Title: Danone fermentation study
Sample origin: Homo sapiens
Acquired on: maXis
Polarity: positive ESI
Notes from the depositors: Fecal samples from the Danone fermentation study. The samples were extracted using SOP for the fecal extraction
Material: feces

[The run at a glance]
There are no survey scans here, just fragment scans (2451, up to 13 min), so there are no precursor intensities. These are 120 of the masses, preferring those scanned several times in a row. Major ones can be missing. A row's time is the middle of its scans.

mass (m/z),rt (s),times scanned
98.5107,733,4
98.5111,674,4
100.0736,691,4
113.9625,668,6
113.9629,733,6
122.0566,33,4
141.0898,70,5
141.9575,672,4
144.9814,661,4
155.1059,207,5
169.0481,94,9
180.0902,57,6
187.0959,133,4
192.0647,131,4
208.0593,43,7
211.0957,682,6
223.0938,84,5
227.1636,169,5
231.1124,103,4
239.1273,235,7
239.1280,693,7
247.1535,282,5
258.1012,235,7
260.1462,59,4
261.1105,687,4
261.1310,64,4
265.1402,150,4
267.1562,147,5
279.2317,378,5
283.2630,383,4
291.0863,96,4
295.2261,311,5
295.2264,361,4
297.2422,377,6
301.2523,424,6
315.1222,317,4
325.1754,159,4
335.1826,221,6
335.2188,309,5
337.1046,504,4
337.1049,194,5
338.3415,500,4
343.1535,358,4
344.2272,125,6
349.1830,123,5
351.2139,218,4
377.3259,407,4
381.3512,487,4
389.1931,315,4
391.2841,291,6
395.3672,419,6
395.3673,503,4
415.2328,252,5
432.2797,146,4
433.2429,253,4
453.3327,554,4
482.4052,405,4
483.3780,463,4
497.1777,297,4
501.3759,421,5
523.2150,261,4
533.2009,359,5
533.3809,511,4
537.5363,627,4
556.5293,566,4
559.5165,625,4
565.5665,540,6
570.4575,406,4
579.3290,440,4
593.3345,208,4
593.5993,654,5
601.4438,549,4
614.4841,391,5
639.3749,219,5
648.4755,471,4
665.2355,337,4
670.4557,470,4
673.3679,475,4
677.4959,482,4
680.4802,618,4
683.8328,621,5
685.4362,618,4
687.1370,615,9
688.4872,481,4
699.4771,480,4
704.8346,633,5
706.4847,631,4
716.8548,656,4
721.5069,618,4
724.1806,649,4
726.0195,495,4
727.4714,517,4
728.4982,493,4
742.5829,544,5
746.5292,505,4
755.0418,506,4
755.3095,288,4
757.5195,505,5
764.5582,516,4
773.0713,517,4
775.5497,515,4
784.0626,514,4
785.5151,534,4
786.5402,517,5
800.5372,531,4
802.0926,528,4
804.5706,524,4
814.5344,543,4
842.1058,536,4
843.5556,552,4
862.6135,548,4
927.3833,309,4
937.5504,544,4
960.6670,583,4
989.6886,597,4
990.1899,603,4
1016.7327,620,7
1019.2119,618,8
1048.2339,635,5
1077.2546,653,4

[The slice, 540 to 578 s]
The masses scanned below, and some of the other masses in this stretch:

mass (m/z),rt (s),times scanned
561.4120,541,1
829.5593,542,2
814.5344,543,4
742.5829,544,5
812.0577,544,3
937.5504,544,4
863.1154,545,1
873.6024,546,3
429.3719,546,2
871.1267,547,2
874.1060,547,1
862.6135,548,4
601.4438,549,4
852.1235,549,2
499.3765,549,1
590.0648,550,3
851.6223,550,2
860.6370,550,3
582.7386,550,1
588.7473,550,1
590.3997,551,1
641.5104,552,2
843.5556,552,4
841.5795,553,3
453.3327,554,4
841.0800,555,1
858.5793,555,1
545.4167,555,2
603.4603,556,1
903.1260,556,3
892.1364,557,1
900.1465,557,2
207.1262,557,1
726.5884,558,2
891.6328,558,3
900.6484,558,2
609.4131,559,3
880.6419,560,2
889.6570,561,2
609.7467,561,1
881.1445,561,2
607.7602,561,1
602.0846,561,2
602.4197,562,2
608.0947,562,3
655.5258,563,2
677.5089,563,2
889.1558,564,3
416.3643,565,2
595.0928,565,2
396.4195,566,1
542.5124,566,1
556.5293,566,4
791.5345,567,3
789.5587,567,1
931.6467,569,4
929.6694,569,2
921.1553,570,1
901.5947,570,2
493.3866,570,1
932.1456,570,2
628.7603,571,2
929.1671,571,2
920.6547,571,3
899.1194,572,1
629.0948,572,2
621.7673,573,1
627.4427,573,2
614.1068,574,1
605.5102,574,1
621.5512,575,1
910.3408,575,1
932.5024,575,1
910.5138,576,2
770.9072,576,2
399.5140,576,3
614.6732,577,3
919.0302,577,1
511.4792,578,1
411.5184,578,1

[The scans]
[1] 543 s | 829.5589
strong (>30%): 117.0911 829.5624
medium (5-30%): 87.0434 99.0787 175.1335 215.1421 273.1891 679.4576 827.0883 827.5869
Small ions: 87.0434 C4H7O2+.

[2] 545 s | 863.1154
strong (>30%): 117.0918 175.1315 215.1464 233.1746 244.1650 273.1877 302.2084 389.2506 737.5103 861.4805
Not annotated.

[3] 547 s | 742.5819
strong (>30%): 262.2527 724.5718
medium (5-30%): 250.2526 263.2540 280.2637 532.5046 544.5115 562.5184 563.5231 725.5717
Composition C42H80NO9+; not identified further. A better scan would help confirm this.

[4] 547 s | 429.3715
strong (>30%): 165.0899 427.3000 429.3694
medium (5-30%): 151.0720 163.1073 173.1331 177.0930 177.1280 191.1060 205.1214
Best ion formula, uncertain: C29H49O2+.

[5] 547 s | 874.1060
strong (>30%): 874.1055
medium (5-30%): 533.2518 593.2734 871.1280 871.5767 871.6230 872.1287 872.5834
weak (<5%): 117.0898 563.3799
No confident match or formula.

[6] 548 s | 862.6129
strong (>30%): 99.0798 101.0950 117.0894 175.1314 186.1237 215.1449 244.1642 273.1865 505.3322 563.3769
Small ions: 99.0798 C6H11O+.

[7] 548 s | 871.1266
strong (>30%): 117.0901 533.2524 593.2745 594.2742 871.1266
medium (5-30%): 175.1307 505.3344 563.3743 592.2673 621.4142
Small ions: 117.0901 C6H13O2+.

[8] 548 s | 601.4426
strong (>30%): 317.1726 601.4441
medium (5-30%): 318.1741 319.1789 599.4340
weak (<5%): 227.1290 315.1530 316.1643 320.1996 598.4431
Best ion formula, uncertain: C37H61O6+. A better scan would help confirm this.
Peaks:
  m/z 317.1726 C19H25O4+
  m/z 601.4441 precursor

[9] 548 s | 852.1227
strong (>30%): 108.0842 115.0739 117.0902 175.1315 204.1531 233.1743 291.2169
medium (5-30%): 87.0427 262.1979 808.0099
Small ions: 117.0902 C6H13O2+, 87.0427 C4H7O2+.

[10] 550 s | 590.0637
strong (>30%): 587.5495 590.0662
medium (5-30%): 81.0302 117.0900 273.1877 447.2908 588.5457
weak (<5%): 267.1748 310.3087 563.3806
Likely inorganic or metal-containing ion.

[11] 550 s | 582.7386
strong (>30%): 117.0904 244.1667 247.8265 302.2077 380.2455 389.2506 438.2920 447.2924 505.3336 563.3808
Small ions: 117.0904 C6H13O2+.

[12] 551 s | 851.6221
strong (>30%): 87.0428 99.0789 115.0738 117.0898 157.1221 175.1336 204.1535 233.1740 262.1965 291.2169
Small ions: 87.0428 C4H7O2+.

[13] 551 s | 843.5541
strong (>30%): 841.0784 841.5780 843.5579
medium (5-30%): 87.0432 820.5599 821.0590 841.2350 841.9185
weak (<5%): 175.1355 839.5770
Small ions: 87.0432 C4H7O2+.

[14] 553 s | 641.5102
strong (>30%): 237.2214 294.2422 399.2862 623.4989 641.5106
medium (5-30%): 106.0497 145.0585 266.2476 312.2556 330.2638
Best ion formula, uncertain: C36H69N2O7+. A better scan would help confirm this.

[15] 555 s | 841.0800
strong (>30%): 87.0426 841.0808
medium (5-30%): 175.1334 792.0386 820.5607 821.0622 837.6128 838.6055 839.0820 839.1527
Small ions: 87.0426 C4H7O2+.

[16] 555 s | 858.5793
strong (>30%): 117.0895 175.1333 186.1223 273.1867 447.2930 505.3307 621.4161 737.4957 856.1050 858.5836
Unassigned.

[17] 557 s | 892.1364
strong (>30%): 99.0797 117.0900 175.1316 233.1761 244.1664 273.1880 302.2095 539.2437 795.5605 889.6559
Small ions: 99.0797 C6H11O+.

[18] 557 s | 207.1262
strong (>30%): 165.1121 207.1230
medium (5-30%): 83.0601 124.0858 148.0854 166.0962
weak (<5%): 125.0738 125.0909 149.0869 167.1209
No annotation.

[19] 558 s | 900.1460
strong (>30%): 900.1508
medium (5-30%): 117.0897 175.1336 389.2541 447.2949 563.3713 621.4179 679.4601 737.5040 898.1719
Unknown.

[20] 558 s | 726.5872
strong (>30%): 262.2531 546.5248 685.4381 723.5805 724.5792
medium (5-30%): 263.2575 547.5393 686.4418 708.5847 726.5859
Best ion formula, uncertain: C42H80NO8+.

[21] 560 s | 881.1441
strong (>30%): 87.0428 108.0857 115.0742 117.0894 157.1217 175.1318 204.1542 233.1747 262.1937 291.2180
Small ions: 157.1217 C9H17O2+, 87.0428 C4H7O2+.

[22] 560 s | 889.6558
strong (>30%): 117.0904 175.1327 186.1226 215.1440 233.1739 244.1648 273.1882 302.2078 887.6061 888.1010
Small ions: 117.0904 C6H13O2+.

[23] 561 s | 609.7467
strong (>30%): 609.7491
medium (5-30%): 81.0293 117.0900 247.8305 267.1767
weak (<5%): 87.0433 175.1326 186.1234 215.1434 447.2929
Small ions: 87.0433 C4H7O2+.

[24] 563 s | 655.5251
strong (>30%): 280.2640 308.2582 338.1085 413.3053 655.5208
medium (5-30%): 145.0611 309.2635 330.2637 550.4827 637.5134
Composition C37H71N2O7+; not identified further. A better scan would help confirm this.

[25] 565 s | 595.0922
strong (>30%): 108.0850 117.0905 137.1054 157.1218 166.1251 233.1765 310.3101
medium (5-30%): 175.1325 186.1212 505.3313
Small ions: 157.1218 C9H17O2+, 117.0905 C6H13O2+.

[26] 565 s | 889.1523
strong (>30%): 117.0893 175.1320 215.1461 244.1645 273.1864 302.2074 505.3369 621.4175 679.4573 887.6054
Unassigned.

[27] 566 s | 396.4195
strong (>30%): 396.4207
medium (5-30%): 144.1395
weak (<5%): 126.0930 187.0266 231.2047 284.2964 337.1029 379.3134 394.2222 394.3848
No annotation.

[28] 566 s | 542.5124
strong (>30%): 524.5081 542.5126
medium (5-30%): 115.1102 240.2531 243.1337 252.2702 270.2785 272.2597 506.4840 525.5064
Composition C33H68NO4+; not identified further.

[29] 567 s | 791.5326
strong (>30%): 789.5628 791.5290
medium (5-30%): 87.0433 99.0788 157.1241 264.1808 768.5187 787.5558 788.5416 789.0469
Small ions: 87.0433 C4H7O2+.

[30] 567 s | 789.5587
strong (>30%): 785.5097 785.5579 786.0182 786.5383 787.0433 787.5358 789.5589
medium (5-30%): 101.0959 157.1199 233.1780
Small ions: 101.0959 C6H13O+.

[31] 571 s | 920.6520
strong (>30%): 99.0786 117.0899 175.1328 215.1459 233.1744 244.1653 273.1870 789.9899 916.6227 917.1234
No annotation.

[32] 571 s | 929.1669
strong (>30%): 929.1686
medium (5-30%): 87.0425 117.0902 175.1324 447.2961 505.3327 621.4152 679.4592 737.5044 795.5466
Small ions: 117.0902 C6H13O2+.

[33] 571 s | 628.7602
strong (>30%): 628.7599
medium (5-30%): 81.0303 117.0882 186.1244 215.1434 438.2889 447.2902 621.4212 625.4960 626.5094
Likely inorganic or metal-containing ion. A better scan would help confirm this.

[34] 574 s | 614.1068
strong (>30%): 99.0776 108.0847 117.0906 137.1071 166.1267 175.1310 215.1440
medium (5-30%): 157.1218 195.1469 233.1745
Small ions: 157.1218 C9H17O2+, 137.1071 C8H13N2+, 117.0906 C6H13O2+.

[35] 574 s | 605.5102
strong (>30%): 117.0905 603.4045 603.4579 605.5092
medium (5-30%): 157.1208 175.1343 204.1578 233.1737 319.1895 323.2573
Composition C36H70NaO5+; not identified further. Another ion of the same compound would help confirm this.

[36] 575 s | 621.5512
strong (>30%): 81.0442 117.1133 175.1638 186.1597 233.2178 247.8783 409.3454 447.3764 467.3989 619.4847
Small ions: 117.1133 C4H13N4+, 81.0442 C4H5N2+.

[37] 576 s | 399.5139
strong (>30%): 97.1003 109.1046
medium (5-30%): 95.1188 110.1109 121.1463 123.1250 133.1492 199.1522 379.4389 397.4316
Small ions: 97.1003 C7H13+.

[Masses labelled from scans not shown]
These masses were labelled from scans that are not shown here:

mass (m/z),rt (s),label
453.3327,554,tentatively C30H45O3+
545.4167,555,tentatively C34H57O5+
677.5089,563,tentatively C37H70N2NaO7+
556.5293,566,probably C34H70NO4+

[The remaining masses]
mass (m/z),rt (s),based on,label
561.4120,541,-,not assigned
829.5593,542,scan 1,not assigned
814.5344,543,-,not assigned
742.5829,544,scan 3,probably C42H80NO9+
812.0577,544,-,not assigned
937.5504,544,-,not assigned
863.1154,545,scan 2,not assigned
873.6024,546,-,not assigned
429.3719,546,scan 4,tentatively C29H49O2+
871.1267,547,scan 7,not assigned
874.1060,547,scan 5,not assigned
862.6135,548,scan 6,not assigned
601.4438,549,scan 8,tentatively C37H61O6+
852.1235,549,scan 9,not assigned
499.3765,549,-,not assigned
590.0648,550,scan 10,probably an inorganic or metal-containing ion
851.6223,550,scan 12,not assigned
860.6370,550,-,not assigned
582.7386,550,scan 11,not assigned
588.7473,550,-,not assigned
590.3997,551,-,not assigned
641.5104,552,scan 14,tentatively C36H69N2O7+
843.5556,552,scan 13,not assigned
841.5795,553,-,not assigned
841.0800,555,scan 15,not assigned
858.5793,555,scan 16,not assigned
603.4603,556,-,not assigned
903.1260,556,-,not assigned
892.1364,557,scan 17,not assigned
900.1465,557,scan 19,not assigned
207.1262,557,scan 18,not assigned
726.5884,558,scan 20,tentatively C42H80NO8+
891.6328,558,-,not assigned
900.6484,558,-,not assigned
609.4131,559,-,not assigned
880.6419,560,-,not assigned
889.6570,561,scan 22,not assigned
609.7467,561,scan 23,not assigned
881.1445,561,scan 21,not assigned
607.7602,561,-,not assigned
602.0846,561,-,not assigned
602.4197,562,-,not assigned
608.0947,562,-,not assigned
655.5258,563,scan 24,probably C37H71N2O7+
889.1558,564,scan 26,not assigned
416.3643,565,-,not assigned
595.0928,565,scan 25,not assigned
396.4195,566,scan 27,not assigned
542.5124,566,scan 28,probably C33H68NO4+
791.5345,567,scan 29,not assigned
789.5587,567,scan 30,not assigned
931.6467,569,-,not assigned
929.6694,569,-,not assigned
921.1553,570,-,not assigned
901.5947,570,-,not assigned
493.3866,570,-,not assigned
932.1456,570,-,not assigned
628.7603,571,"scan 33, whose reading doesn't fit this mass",not assigned
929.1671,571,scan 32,not assigned
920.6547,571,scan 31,not assigned
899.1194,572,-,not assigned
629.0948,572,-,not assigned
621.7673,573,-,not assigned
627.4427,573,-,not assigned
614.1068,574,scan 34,not assigned
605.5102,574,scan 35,probably C36H70NaO5+
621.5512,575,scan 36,not assigned
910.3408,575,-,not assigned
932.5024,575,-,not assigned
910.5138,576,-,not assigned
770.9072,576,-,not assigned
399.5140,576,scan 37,not assigned
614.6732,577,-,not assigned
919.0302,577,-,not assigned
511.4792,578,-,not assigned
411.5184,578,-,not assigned